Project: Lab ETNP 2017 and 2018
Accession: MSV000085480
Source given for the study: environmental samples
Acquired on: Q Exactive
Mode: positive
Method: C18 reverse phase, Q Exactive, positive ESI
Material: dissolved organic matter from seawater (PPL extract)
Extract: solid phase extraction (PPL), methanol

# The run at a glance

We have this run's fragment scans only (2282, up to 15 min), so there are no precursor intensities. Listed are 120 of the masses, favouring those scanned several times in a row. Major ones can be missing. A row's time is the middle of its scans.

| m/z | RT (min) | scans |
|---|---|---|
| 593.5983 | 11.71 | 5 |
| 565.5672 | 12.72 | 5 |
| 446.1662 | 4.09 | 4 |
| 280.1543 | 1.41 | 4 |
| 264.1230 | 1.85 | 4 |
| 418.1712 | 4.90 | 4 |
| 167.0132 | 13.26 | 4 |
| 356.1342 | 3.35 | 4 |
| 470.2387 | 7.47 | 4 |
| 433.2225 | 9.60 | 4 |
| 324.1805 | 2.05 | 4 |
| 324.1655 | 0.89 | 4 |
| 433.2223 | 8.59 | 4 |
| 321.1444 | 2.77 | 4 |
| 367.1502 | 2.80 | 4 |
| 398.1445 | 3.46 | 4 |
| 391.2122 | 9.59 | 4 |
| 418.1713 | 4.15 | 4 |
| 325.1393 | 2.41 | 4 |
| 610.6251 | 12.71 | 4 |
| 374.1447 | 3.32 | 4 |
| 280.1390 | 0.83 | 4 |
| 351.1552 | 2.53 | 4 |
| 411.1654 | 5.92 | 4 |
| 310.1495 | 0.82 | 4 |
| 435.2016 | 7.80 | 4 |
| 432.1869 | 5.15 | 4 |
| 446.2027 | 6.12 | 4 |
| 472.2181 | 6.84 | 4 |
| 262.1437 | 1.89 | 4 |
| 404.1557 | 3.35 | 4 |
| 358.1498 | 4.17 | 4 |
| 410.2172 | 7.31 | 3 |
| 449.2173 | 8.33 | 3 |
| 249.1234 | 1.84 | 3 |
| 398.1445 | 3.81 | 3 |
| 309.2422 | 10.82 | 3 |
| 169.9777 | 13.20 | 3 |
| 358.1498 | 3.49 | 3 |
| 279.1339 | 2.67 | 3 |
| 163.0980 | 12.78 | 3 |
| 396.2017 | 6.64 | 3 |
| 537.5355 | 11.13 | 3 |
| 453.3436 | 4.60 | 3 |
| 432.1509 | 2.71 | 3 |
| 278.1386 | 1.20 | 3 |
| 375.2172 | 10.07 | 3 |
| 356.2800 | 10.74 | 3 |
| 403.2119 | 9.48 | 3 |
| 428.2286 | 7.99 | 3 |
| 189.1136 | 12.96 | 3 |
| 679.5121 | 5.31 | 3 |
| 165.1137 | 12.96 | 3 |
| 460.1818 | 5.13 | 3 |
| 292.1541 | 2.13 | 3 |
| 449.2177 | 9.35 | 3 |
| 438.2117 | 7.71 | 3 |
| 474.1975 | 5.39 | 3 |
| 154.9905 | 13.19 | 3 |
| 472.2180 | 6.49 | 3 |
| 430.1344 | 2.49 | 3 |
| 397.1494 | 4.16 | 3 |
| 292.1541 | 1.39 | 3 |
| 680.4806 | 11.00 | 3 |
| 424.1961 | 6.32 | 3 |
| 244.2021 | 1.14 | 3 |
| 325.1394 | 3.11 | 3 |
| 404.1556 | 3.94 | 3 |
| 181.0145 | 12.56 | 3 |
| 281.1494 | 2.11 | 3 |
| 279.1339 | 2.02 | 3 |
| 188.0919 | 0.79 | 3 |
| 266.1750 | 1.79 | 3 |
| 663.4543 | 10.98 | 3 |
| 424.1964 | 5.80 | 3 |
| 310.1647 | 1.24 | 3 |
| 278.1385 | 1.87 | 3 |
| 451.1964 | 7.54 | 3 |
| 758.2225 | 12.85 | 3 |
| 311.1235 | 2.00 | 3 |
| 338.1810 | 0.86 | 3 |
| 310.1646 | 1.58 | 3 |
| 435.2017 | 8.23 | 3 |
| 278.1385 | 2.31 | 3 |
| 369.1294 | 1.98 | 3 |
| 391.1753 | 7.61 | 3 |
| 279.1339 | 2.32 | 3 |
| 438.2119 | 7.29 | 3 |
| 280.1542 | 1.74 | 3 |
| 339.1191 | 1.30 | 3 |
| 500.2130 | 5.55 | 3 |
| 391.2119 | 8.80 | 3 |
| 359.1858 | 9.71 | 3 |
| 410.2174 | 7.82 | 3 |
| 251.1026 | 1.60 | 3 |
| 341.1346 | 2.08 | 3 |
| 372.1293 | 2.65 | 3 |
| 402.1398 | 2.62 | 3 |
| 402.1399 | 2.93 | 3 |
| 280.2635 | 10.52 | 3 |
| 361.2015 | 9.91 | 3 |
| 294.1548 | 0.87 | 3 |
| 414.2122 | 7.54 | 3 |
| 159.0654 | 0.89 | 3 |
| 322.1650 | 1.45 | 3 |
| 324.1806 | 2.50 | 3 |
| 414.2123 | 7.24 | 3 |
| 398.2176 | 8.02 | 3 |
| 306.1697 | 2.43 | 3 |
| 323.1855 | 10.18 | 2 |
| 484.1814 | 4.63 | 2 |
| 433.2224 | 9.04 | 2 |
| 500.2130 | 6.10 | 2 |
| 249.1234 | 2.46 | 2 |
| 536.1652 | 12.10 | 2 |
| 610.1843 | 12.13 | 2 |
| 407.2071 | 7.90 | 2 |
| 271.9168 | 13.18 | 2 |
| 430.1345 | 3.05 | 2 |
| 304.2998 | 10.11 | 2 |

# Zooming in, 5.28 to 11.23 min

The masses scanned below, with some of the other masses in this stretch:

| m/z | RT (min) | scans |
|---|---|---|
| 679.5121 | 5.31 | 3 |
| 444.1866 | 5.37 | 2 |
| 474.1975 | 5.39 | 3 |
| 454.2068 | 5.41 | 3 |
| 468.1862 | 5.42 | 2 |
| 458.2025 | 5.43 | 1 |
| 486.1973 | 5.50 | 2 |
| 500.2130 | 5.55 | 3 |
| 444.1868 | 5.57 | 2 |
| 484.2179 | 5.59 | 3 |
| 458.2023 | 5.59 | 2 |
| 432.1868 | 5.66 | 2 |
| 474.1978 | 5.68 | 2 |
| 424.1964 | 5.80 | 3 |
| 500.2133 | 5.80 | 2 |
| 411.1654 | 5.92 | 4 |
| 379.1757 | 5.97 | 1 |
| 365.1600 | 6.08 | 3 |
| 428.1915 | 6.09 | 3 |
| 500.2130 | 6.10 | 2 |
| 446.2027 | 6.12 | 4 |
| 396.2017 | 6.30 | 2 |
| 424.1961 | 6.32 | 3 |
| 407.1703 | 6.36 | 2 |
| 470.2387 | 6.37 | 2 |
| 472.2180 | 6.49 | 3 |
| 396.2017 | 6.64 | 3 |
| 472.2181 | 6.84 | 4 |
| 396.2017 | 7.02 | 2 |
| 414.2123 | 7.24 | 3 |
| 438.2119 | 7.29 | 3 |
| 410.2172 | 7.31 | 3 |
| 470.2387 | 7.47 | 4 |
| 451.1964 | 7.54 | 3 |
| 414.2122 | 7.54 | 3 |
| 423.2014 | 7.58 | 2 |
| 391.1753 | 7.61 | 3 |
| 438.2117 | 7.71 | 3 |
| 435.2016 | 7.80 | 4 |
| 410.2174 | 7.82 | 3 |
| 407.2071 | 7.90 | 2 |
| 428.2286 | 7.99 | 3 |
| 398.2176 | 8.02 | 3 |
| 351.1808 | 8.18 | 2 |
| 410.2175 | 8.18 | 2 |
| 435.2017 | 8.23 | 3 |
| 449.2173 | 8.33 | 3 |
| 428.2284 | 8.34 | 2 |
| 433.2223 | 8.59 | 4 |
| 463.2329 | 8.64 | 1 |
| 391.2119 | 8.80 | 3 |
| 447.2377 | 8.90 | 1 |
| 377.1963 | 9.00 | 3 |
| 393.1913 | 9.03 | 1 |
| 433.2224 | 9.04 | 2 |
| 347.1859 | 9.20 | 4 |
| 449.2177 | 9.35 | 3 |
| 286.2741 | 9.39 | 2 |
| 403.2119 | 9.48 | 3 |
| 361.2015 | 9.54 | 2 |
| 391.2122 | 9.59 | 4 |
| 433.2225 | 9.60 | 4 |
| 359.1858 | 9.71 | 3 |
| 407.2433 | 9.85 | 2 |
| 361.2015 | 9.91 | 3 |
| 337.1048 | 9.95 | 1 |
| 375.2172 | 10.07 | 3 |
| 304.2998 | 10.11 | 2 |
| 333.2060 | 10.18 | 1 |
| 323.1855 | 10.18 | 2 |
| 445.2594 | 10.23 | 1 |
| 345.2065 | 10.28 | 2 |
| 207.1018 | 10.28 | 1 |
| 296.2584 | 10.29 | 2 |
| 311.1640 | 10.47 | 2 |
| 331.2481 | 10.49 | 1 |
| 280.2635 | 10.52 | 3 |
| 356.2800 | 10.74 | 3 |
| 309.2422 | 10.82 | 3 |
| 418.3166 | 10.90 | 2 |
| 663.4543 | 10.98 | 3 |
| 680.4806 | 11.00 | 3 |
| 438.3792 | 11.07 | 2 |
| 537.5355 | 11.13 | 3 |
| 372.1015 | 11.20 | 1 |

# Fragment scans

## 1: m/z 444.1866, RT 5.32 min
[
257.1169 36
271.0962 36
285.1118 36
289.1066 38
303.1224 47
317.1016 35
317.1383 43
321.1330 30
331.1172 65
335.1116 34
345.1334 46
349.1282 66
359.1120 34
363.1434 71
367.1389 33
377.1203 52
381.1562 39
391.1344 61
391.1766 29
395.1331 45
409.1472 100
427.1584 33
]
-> The ion is C20H30NO10+.
Annotated peaks: 285.1118: C17H17O4+; 303.1224: C17H19O5+; 317.1016: C17H17O6+; 317.1383: C18H21O5+; 321.1330: C17H21O6+; 331.1172: C18H19O6+; 335.1116: C17H19O7+; 345.1334: C19H21O6+; 349.1282: C18H21O7+; 359.1120: C19H19O7+; 363.1434: C19H23O7+; 367.1389: C18H23O8+ (loss of C2H7NO2); 395.1331: C19H23O9+; 427.1584: C20H27O10+ (loss of NH3)

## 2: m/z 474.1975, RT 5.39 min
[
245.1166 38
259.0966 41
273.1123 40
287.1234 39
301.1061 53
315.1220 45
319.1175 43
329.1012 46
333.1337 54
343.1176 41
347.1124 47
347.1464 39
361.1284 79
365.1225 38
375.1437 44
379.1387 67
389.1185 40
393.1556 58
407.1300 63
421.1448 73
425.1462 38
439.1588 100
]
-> C21H32NO11+; most likely C21H28O11 as [M+NH4]+. No structure assigned.
Annotated peaks: 245.1166: C15H17O3+; 259.0966: C15H15O4+; 315.1220: C18H19O5+; 329.1012: C18H17O6+; 333.1337: C18H21O6+; 343.1176: C19H19O6+; 347.1124: C18H19O7+; 361.1284: C19H21O7+; 365.1225: C18H21O8+; 375.1437: C20H23O7+; 379.1387: C19H23O8+; 393.1556: C20H25O8+; 425.1462: C20H25O10+; 439.1588: C21H27O10+ (loss of H2O + NH3)

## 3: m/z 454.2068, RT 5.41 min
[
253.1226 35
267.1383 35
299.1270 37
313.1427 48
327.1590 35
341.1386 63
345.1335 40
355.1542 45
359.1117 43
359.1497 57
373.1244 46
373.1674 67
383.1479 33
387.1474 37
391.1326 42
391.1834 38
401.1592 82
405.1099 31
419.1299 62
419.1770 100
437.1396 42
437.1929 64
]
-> Best ion formula, uncertain: C22H32NO9+. This ion alone may not settle the call.

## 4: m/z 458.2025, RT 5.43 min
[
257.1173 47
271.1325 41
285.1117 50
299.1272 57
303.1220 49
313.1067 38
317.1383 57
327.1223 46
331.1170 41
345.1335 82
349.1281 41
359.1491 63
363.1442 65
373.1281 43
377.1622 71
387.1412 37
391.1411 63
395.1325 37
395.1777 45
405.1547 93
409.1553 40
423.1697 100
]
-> The ion is C21H32NO10+.
Annotated peaks: 299.1272: C18H19O4+; 313.1067: C18H17O5+; 317.1383: C18H21O5+; 327.1223: C19H19O5+; 331.1170: C18H19O6+; 345.1335: C19H21O6+; 349.1281: C18H21O7+; 359.1491: C20H23O6+; 363.1442: C19H23O7+; 373.1281: C20H21O7+; 395.1325: C19H23O9+; 405.1547: C21H25O8+ (loss of 2 H2O + NH3)

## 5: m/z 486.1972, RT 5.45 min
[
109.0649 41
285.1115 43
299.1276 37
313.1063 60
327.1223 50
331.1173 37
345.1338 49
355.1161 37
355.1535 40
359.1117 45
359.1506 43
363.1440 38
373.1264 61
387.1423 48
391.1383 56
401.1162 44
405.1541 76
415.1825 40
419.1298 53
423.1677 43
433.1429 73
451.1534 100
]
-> The ion is C22H32NO11+.
Annotated peaks: 109.0649: C7H9O+; 327.1223: C19H19O5+; 345.1338: C19H21O6+; 355.1161: C20H19O6+; 355.1535: C21H23O5+; 359.1117: C19H19O7+; 359.1506: C20H23O6+; 363.1440: C19H23O7+; 387.1423: C21H23O7+; 391.1383: C20H23O8+; 405.1541: C21H25O8+; 415.1825: C19H29NO9+•

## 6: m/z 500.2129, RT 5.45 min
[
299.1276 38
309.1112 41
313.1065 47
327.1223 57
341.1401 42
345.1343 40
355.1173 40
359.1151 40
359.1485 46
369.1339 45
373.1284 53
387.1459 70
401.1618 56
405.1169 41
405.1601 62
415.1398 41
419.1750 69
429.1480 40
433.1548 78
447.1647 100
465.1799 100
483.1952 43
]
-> Best ion formula, uncertain: C23H34NO11+.

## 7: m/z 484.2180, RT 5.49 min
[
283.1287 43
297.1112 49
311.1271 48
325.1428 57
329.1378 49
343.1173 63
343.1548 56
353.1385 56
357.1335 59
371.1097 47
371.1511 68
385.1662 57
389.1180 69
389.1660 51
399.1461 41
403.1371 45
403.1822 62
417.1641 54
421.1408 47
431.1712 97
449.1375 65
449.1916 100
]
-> The ion is C23H34NO10+.

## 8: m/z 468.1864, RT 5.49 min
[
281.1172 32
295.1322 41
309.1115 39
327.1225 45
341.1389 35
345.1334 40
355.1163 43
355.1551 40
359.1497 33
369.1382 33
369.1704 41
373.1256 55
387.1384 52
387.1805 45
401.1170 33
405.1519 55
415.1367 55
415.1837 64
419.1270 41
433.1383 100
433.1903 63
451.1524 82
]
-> Best ion formula, uncertain: C22H30NO10+.
Annotated peaks: 295.1322: C19H19O3+; 309.1115: C19H17O4+; 327.1225: C19H19O5+; 341.1389: C20H21O5+; 345.1334: C19H21O6+; 355.1163: C20H19O6+; 355.1551: C21H23O5+; 359.1497: C20H23O6+; 415.1837: C19H29NO9+•

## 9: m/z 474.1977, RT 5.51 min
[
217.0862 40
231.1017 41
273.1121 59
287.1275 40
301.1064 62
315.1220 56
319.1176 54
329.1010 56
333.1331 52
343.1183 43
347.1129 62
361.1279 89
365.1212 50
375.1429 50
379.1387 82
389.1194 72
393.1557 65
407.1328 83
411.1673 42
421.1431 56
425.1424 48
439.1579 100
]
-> C21H32NO11+; most likely C21H28O11 as [M+NH4]+. No structure assigned.
Annotated peaks: 217.0862: C13H13O3+; 231.1017: C14H15O3+; 315.1220: C18H19O5+; 329.1010: C18H17O6+; 333.1331: C18H21O6+; 343.1183: C19H19O6+; 347.1129: C18H19O7+; 361.1279: C19H21O7+; 375.1429: C20H23O7+; 379.1387: C19H23O8+; 393.1557: C20H25O8+; 407.1328: C20H23O9+; 425.1424: C20H25O10+

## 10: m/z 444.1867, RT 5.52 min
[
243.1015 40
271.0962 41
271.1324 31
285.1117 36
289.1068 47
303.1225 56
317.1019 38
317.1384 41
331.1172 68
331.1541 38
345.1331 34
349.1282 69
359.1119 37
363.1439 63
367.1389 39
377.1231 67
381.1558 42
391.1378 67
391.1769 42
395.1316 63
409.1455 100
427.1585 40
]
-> C20H30NO10+; most likely C20H26O10 as [M+NH4]+. No structure assigned.
Annotated peaks: 243.1015: C15H15O3+; 271.1324: C17H19O3+; 285.1117: C17H17O4+; 303.1225: C17H19O5+; 317.1019: C17H17O6+; 317.1384: C18H21O5+; 331.1172: C18H19O6+; 331.1541: C19H23O5+; 345.1331: C19H21O6+; 349.1282: C18H21O7+; 359.1119: C19H19O7+; 363.1439: C19H23O7+; 367.1389: C18H23O8+ (loss of C2H7NO2); 377.1231: C19H21O8+; 381.1558: C19H25O8+ (loss of CH5NO2); 391.1378: C20H23O8+ (loss of 2 H2O + NH3); 427.1585: C20H27O10+ (loss of NH3)

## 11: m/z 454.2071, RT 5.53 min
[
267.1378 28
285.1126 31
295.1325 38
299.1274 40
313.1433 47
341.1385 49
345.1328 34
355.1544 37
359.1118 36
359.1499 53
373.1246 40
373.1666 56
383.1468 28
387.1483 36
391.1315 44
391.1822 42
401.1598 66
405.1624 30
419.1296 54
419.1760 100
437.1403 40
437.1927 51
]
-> Best ion formula, uncertain: C22H32NO9+. This ion alone may not settle the call.

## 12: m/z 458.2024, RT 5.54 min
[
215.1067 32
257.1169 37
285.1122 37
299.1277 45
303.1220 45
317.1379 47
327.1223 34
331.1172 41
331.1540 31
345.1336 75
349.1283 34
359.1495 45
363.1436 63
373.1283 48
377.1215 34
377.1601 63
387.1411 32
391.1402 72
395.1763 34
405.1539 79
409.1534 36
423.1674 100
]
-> C21H32NO10+; most likely C21H28O10 as [M+NH4]+. No structure assigned.
Annotated peaks: 215.1067: C14H15O2+; 299.1277: C18H19O4+; 317.1379: C18H21O5+; 327.1223: C19H19O5+; 331.1172: C18H19O6+; 331.1540: C19H23O5+; 345.1336: C19H21O6+; 349.1283: C18H21O7+; 359.1495: C20H23O6+; 363.1436: C19H23O7+; 373.1283: C20H21O7+; 377.1215: C19H21O8+; 377.1601: C20H25O7+; 391.1402: C20H23O8+; 405.1539: C21H25O8+ (loss of 2 H2O + NH3)

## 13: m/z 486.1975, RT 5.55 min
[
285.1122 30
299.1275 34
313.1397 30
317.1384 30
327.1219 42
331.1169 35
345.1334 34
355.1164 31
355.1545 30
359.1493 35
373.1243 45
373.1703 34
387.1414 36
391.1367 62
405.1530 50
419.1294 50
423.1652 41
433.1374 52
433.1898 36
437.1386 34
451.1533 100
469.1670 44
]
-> The ion is C22H32NO11+. A better scan would help confirm this.

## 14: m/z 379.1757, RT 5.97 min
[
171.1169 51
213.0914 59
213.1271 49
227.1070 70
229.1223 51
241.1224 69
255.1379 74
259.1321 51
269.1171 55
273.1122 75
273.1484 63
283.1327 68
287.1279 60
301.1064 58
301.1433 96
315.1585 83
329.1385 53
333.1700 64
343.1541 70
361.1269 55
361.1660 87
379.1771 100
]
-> The ion is C20H27O7+.
Annotated peaks: 171.1169: C13H15+; 213.0914: C14H13O2+; 213.1271: C15H17O+; 227.1070: C15H15O2+; 229.1223: C15H17O2+; 241.1224: C16H17O2+; 255.1379: C17H19O2+; 259.1321: C16H19O3+; 269.1171: C17H17O3+; 273.1122: C16H17O4+; 273.1484: C17H21O3+; 283.1327: C18H19O3+; 287.1279: C17H19O4+ (loss of C3H8O3); 301.1064: C17H17O5+; 301.1433: C18H21O4+ (loss of C2H6O3); 315.1585: C19H23O4+ (loss of CH2O2 + H2O); 329.1385: C19H21O5+; 333.1700: C19H25O5+ (loss of CH2O2); 343.1541: C20H23O5+ (loss of 2 H2O); 361.1660: C20H25O6+ (loss of H2O); 379.1771: C20H27O7+ (precursor)

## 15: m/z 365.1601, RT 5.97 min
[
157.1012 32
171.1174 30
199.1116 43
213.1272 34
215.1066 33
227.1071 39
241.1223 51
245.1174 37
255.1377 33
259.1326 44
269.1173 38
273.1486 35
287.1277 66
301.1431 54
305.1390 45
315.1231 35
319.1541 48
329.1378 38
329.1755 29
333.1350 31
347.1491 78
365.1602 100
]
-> The ion is C19H25O7+.
Annotated peaks: 157.1012: C12H13+; 171.1174: C13H15+; 199.1116: C14H15O+; 213.1272: C15H17O+; 215.1066: C14H15O2+; 227.1071: C15H15O2+; 241.1223: C16H17O2+; 245.1174: C15H17O3+; 255.1377: C17H19O2+; 259.1326: C16H19O3+; 269.1173: C17H17O3+; 273.1486: C17H21O3+ (loss of C2H4O4); 287.1277: C17H19O4+ (loss of C2H6O3); 301.1431: C18H21O4+ (loss of CH2O2 + H2O); 305.1390: C17H21O5+ (loss of C2H4O2); 315.1231: C18H19O5+; 319.1541: C18H23O5+ (loss of CH2O2); 329.1378: C19H21O5+ (loss of 2 H2O); 347.1491: C19H23O6+ (loss of H2O); 365.1602: C19H25O7+ (precursor)

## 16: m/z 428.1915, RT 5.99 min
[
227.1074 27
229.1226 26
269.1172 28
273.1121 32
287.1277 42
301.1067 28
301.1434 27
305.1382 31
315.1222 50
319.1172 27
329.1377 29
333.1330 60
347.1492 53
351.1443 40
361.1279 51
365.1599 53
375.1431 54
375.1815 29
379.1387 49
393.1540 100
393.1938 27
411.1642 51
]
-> C20H30NO9+; most likely C20H26O9 as [M+NH4]+. No structure assigned.
Annotated peaks: 227.1074: C15H15O2+; 229.1226: C15H17O2+; 269.1172: C17H17O3+; 287.1277: C17H19O4+; 301.1067: C17H17O5+; 301.1434: C18H21O4+; 305.1382: C17H21O5+; 315.1222: C18H19O5+; 319.1172: C17H19O6+; 329.1377: C19H21O5+; 333.1330: C18H21O6+; 347.1492: C19H23O6+; 351.1443: C18H23O7+ (loss of C2H7NO2); 361.1279: C19H21O7+; 365.1599: C19H25O7+ (loss of CH5NO2); 375.1431: C20H23O7+ (loss of 2 H2O + NH3); 379.1387: C19H23O8+; 393.1540: C20H25O8+ (loss of H2O + NH3); 411.1642: C20H27O9+ (loss of NH3)

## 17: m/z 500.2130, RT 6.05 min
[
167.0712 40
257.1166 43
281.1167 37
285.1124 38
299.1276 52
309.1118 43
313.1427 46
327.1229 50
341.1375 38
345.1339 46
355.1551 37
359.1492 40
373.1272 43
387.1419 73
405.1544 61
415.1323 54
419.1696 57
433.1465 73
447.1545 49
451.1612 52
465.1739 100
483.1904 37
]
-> C23H34NO11+; most likely C23H30O11 as [M+NH4]+. No structure assigned.
Annotated peaks: 167.0712: C9H11O3+; 257.1166: C16H17O3+; 341.1375: C20H21O5+; 355.1551: C21H23O5+; 359.1492: C20H23O6+; 373.1272: C20H21O7+; 405.1544: C21H25O8+; 419.1696: C22H27O8+; 451.1612: C22H27O10+; 465.1739: C23H29O10+ (loss of H2O + NH3)

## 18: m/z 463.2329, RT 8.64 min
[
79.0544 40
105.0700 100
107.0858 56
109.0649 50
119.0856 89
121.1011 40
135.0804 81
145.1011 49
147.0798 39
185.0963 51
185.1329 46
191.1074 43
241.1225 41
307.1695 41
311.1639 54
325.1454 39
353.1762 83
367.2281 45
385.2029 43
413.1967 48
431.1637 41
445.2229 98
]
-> The ion is C25H35O8+.
Annotated peaks: 79.0544: C6H7+; 105.0700: C8H9+; 107.0858: C8H11+; 109.0649: C7H9O+; 119.0856: C9H11+; 121.1011: C9H13+; 135.0804: C9H11O+; 145.1011: C11H13+; 147.0798: C10H11O+; 185.0963: C13H13O+; 185.1329: C14H17+; 191.1074: C12H15O2+; 241.1225: C16H17O2+; 311.1639: C20H23O3+; 353.1762: C22H25O4+; 367.2281: C24H31O3+ (loss of CH4O5); 413.1967: C24H29O6+; 445.2229: C25H33O7+ (loss of H2O)

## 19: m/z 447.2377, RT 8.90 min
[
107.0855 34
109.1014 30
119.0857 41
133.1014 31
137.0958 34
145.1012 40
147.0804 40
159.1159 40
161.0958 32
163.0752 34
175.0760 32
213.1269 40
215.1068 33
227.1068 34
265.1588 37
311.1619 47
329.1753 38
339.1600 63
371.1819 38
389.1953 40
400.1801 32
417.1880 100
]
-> Best ion formula, uncertain: C25H35O7+.
Annotated peaks: 107.0855: C8H11+; 109.1014: C8H13+; 119.0857: C9H11+; 133.1014: C10H13+; 137.0958: C9H13O+; 145.1012: C11H13+; 147.0804: C10H11O+; 159.1159: C12H15+; 161.0958: C11H13O+; 163.0752: C10H11O2+; 175.0760: C11H11O2+; 213.1269: C15H17O+; 215.1068: C14H15O2+; 227.1068: C15H15O2+; 265.1588: C19H21O+; 329.1753: C20H25O4+; 389.1953: C22H29O6+ (loss of C3H6O)

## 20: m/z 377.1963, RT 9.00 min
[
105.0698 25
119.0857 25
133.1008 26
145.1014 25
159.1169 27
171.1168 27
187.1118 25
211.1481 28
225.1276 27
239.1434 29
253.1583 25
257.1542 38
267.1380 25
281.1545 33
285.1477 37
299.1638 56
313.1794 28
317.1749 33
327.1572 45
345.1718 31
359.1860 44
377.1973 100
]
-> C21H29O6+; most likely C21H28O6 as [M+H]+. No structure assigned.
Annotated peaks: 105.0698: C8H9+; 119.0857: C9H11+; 133.1008: C10H13+; 145.1014: C11H13+; 159.1169: C12H15+; 171.1168: C13H15+; 187.1118: C13H15O+; 211.1481: C16H19+; 225.1276: C16H17O+; 239.1434: C17H19O+; 253.1583: C18H21O+; 257.1542: C17H21O2+; 267.1380: C18H19O2+; 281.1545: C19H21O2+; 285.1477: C18H21O3+ (loss of C3H8O3); 299.1638: C19H23O3+ (loss of C2H6O3); 313.1794: C20H25O3+ (loss of CH2O2 + H2O); 317.1749: C19H25O4+ (loss of C2H4O2); 359.1860: C21H27O5+ (loss of H2O); 377.1973: C21H29O6+ (precursor)

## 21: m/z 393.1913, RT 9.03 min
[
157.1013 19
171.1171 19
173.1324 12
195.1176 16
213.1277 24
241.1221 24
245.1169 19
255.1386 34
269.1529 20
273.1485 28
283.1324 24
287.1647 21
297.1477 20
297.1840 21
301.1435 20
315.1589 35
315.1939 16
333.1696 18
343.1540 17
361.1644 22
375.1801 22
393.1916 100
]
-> C21H29O7+; most likely C21H28O7 as [M+H]+. No structure assigned.
Annotated peaks: 157.1013: C12H13+; 171.1171: C13H15+; 173.1324: C13H17+; 195.1176: C15H15+; 213.1277: C15H17O+; 241.1221: C16H17O2+; 245.1169: C15H17O3+; 255.1386: C17H19O2+; 269.1529: C18H21O2+; 273.1485: C17H21O3+; 283.1324: C18H19O3+; 287.1647: C18H23O3+; 297.1477: C19H21O3+; 297.1840: C20H25O2+ (loss of CH4O5); 301.1435: C18H21O4+ (loss of C3H8O3); 315.1589: C19H23O4+ (loss of C2H6O3); 333.1696: C19H25O5+ (loss of C2H4O2); 343.1540: C20H23O5+; 361.1644: C20H25O6+ (loss of CH4O); 375.1801: C21H27O6+ (loss of H2O); 393.1916: C21H29O7+ (precursor)

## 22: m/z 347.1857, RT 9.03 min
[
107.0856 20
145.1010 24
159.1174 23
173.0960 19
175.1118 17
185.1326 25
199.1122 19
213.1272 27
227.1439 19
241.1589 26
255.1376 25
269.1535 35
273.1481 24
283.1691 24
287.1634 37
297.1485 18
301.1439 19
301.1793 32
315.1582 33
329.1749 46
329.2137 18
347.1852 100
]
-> The ion is C20H27O5+.
Annotated peaks: 107.0856: C8H11+; 145.1010: C11H13+; 159.1174: C12H15+; 173.0960: C12H13O+; 175.1118: C12H15O+; 185.1326: C14H17+; 199.1122: C14H15O+; 213.1272: C15H17O+; 227.1439: C16H19O+; 241.1589: C17H21O+; 255.1376: C17H19O2+ (loss of C3H8O3); 269.1535: C18H21O2+ (loss of C2H6O3); 273.1481: C17H21O3+ (loss of C3H6O2); 283.1691: C19H23O2+ (loss of CH2O2 + H2O); 287.1634: C18H23O3+ (loss of C2H4O2); 297.1485: C19H21O3+; 301.1439: C18H21O4+ (loss of C2H6O); 301.1793: C19H25O3+ (loss of CH2O2); 315.1582: C19H23O4+ (loss of CH4O); 329.1749: C20H25O4+ (loss of H2O); 347.1852: C20H27O5+ (precursor)

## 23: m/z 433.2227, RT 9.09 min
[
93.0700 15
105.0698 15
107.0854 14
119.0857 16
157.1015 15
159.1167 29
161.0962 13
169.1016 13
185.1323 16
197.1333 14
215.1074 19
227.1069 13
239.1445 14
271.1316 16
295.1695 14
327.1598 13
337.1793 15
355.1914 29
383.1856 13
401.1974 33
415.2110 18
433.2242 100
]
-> The ion is C24H33O7+.
Annotated peaks: 93.0700: C7H9+; 105.0698: C8H9+; 107.0854: C8H11+; 119.0857: C9H11+; 157.1015: C12H13+; 159.1167: C12H15+; 161.0962: C11H13O+; 169.1016: C13H13+; 185.1323: C14H17+; 197.1333: C15H17+; 215.1074: C14H15O2+; 227.1069: C15H15O2+; 295.1695: C20H23O2+; 327.1598: C20H23O4+; 337.1793: C22H25O3+; 355.1914: C22H27O4+ (loss of C2H6O3); 383.1856: C23H27O5+; 401.1974: C23H29O6+ (loss of CH4O); 415.2110: C24H31O6+ (loss of H2O); 433.2242: C24H33O7+ (precursor)
Chance of each structure for C24H32O7 [M+H]+: Eplerenone hydroxy acid, COC(=O)C1CC2=CC(=O)CCC2(C)C23OC2CC2(C)C(CCC2(O)CCC(=O)O)C13: 0.23; Chrolactomycin, C=C1C(=O)C2(OC)C(=O)OC34CC(C)C(C(=O)O)=CC3CCCC(C)CC(C)C1OC24: 0.10; not listed: 0.67

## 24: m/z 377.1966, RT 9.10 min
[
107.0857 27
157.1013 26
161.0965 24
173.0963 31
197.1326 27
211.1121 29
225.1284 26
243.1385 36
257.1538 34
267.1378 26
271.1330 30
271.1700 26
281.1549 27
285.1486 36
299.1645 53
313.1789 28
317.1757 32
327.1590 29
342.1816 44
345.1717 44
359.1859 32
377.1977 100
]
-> The ion is C21H29O6+.
Annotated peaks: 107.0857: C8H11+; 157.1013: C12H13+; 161.0965: C11H13O+; 173.0963: C12H13O+; 197.1326: C15H17+; 211.1121: C15H15O+; 225.1284: C16H17O+; 243.1385: C16H19O2+; 257.1538: C17H21O2+; 267.1378: C18H19O2+; 271.1330: C17H19O3+; 271.1700: C18H23O2+; 285.1486: C18H21O3+ (loss of C3H8O3); 299.1645: C19H23O3+ (loss of C2H6O3); 313.1789: C20H25O3+ (loss of CH2O2 + H2O); 317.1757: C19H25O4+ (loss of C2H4O2); 327.1590: C20H23O4+; 342.1816: C21H26O4+•; 359.1859: C21H27O5+ (loss of H2O); 377.1977: C21H29O6+ (precursor)

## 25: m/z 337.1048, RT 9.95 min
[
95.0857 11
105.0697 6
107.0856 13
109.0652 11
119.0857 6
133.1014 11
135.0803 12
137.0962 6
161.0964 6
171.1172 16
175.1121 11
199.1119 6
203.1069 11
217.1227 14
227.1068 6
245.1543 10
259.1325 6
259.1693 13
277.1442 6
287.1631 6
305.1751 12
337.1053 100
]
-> The ion is C18H18NaO5+. This ion alone may not settle the call.
Annotated peaks: 95.0857: C7H11+; 105.0697: C8H9+; 107.0856: C8H11+; 109.0652: C7H9O+; 119.0857: C9H11+; 133.1014: C10H13+; 135.0803: C9H11O+; 137.0962: C9H13O+; 161.0964: C11H13O+; 171.1172: C13H15+; 175.1121: C12H15O+; 199.1119: C14H15O+; 203.1069: C13H15O2+; 217.1227: C14H17O2+; 227.1068: C15H15O2+; 337.1053: C18H18NaO5+ (precursor)

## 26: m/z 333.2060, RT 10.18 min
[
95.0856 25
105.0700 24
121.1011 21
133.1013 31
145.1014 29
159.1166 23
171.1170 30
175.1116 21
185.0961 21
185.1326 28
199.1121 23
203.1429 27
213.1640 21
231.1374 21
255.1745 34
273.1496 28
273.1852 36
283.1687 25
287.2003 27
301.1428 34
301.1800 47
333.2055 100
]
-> The ion is C20H29O4+.
Annotated peaks: 95.0856: C7H11+; 105.0700: C8H9+; 121.1011: C9H13+; 133.1013: C10H13+; 145.1014: C11H13+; 159.1166: C12H15+; 171.1170: C13H15+; 175.1116: C12H15O+; 185.0961: C13H13O+; 185.1326: C14H17+; 199.1121: C14H15O+; 203.1429: C14H19O+; 213.1640: C16H21+; 231.1374: C15H19O2+; 255.1745: C18H23O+ (loss of C2H6O3); 273.1496: C17H21O3+ (loss of C3H8O); 273.1852: C18H25O2+ (loss of C2H4O2); 283.1687: C19H23O2+; 287.2003: C19H27O2+ (loss of CH2O2); 301.1800: C19H25O3+ (loss of CH4O); 333.2055: C20H29O4+ (precursor)

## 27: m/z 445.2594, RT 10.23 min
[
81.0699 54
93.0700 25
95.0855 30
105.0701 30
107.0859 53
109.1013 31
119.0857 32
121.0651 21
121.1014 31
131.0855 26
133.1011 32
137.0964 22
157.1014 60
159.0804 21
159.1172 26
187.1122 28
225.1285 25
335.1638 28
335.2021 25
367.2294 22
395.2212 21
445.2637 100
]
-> Best ion formula, uncertain: C26H37O6+.
Annotated peaks: 81.0699: C6H9+; 93.0700: C7H9+; 95.0855: C7H11+; 105.0701: C8H9+; 107.0859: C8H11+; 109.1013: C8H13+; 119.0857: C9H11+; 121.0651: C8H9O+; 121.1014: C9H13+; 131.0855: C10H11+; 133.1011: C10H13+; 137.0964: C9H13O+; 157.1014: C12H13+; 159.0804: C11H11O+; 159.1172: C12H15+; 187.1122: C13H15O+; 335.2021: C23H27O2+; 395.2212: C25H31O4+; 445.2637: C26H37O6+ (precursor)

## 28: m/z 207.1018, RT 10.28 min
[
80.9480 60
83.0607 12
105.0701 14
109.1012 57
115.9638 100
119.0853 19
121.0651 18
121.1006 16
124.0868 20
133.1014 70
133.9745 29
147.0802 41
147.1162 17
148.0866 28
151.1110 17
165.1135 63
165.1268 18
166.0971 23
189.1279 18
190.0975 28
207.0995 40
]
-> Best ion formula, uncertain: C12H15O3+.

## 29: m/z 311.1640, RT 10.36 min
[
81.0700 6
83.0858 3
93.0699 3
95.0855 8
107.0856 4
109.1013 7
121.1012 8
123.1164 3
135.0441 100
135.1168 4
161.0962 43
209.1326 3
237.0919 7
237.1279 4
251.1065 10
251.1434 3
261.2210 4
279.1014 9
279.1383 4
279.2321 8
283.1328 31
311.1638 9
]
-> Likely Avobenzone, COc1ccc(C(=O)CC(=O)c2ccc(C(C)(C)C)cc2)cc1 or a close isomer (C20H22O3, [M+H]+).
Annotated peaks: 81.0700: C6H9+; 95.0855: C7H11+; 107.0856: C8H11+; 109.1013: C8H13+; 121.1012: C9H13+; 135.0441: C8H7O2+; 161.0962: C11H13O+; 237.0919: C16H13O2+ (loss of C4H10O); 251.1065: C17H15O2+ (loss of C3H8O); 283.1328: C18H19O3+ (loss of C2H4); 311.1638: C20H23O3+ (precursor)
Chance of each structure for C20H22O3 [M+H]+: Avobenzone, COc1ccc(C(=O)CC(=O)c2ccc(C(C)(C)C)cc2)cc1: 0.13; not listed: 0.87

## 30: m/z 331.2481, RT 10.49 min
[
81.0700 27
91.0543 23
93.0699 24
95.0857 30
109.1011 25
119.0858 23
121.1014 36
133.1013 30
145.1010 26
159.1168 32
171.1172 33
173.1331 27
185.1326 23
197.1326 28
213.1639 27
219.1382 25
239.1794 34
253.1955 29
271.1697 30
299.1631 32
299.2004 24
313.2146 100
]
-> The ion is C18H35O5+. A better scan would help confirm this.
Annotated peaks: 81.0700: C6H9+; 91.0543: C7H7+; 93.0699: C7H9+; 95.0857: C7H11+; 109.1011: C8H13+; 119.0858: C9H11+; 121.1014: C9H13+; 133.1013: C10H13+; 145.1010: C11H13+; 159.1168: C12H15+; 171.1172: C13H15+; 173.1331: C13H17+; 213.1639: C16H21+

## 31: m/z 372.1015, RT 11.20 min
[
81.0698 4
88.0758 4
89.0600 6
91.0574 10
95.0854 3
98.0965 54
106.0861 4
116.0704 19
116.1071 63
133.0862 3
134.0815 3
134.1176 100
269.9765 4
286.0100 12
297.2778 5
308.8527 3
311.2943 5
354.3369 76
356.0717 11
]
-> By mass alone: 134.1176 C6H16NO2+, 116.1071 C6H14NO+, 116.0704 C5H10NO2+, 98.0965 C6H12N+, 89.0600 C4H9O2+.

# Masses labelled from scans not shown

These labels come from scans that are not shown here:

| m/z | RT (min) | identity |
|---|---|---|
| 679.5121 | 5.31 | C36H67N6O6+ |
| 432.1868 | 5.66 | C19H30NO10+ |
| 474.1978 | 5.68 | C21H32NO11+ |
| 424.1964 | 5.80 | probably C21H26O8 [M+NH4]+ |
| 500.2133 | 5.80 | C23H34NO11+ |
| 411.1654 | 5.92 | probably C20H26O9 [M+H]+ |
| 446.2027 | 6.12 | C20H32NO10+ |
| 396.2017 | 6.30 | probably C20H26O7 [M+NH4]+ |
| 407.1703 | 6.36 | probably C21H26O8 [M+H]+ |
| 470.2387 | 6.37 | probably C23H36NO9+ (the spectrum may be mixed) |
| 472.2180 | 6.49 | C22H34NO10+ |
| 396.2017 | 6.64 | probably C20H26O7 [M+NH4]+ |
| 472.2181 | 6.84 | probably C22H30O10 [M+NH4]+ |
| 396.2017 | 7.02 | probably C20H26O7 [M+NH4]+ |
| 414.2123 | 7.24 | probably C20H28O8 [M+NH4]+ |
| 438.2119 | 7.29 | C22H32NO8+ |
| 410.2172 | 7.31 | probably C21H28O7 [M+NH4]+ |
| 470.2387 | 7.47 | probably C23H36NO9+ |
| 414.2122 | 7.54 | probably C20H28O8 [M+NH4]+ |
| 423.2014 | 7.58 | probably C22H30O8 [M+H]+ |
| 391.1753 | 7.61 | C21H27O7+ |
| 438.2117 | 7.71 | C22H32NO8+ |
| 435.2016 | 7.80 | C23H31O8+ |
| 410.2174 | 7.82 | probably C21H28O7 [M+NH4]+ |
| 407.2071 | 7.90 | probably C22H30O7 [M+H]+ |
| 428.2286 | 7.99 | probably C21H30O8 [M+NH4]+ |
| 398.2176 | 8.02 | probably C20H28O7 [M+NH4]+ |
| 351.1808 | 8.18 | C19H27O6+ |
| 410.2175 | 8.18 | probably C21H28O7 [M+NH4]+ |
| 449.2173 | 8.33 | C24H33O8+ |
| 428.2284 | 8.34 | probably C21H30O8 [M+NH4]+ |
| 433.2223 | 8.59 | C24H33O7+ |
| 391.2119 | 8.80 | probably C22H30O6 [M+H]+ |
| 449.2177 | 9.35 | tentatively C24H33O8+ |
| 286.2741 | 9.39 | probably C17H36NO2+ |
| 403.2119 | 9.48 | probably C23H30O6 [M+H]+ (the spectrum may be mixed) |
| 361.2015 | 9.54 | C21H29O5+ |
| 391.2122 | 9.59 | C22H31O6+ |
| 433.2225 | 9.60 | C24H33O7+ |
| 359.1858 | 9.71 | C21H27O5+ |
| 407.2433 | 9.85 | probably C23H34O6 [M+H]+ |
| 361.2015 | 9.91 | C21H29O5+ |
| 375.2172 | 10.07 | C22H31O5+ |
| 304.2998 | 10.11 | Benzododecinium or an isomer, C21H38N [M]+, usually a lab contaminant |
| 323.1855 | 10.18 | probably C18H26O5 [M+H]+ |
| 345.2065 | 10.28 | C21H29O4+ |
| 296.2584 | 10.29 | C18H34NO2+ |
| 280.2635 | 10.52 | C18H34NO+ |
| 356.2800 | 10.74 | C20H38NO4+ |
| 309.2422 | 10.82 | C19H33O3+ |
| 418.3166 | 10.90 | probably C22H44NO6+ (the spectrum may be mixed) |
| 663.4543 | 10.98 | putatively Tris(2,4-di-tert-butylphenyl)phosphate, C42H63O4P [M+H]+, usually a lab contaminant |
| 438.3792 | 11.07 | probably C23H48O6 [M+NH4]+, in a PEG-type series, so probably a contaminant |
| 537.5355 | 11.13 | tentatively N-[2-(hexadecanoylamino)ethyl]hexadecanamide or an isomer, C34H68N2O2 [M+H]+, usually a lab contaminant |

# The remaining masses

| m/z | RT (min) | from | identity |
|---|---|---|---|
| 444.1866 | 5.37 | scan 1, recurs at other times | C20H30NO10+ (perhaps background, or a peak's tail) |
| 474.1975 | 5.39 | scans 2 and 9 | probably C21H28O11 [M+NH4]+ |
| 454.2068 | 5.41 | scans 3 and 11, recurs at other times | tentatively C22H32NO9+ (perhaps background, or a peak's tail) |
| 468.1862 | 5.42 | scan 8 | tentatively C22H30NO10+ |
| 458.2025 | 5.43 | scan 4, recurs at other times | C21H32NO10+ (perhaps background, or a peak's tail) |
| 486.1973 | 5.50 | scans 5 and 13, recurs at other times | C22H32NO11+ (perhaps background, or a peak's tail) |
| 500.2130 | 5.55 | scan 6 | tentatively C23H34NO11+ |
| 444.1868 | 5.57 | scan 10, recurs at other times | probably C20H26O10 [M+NH4]+ (perhaps background, or a peak's tail) |
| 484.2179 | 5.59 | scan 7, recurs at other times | probably C23H34NO10+ (perhaps background, or a peak's tail) |
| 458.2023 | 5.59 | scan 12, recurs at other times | probably C21H28O10 [M+NH4]+ (perhaps background, or a peak's tail) |
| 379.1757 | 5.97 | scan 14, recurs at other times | C20H27O7+ (perhaps background, or a peak's tail) |
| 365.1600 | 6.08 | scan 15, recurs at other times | C19H25O7+ (perhaps background, or a peak's tail) |
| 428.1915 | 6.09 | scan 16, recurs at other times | probably C20H26O9 [M+NH4]+ (perhaps background, or a peak's tail) |
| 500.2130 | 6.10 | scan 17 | probably C23H30O11 [M+NH4]+ |
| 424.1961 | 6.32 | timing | probably [M+NH4]+ of the molecule that gives 407.1703 (C21H26O8) |
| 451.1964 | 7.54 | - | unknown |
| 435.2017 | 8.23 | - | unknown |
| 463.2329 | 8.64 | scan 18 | C25H35O8+ |
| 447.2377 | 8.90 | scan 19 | tentatively C25H35O7+ |
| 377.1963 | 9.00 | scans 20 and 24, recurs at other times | probably C21H28O6 [M+H]+ (perhaps background, or a peak's tail) |
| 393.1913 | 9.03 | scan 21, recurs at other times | probably C21H28O7 [M+H]+ (perhaps background, or a peak's tail) |
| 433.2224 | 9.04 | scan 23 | C24H33O7+ |
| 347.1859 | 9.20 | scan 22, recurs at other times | C20H27O5+ (perhaps background, or a peak's tail) |
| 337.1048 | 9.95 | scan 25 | probably C18H18NaO5+ |
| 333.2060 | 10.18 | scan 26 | C20H29O4+ |
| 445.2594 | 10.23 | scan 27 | tentatively C26H37O6+ |
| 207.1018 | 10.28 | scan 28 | tentatively C12H15O3+ |
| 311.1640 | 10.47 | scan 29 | likely Avobenzone or an isomer, C20H22O3 [M+H]+ |
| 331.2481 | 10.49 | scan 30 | probably C18H35O5+ |
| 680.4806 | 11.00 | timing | probably [M+NH4]+ of the molecule that gives 663.4543 (putatively Tris(2,4-di-tert-butylphenyl)phosphate), usually a lab contaminant |
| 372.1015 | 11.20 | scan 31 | unknown |

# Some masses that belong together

- At 6.36 min, 2 masses probably come from one molecule, C21H26O8: 407.1703 [M+H]+ and 424.1961 [M+NH4]+.
- At 10.98 min, 2 masses probably come from one molecule, putatively Tris(2,4-di-tert-butylphenyl)phosphate (C42H63O4P), usually a lab contaminant: 663.4543 [M+H]+ and 680.4806 [M+NH4]+.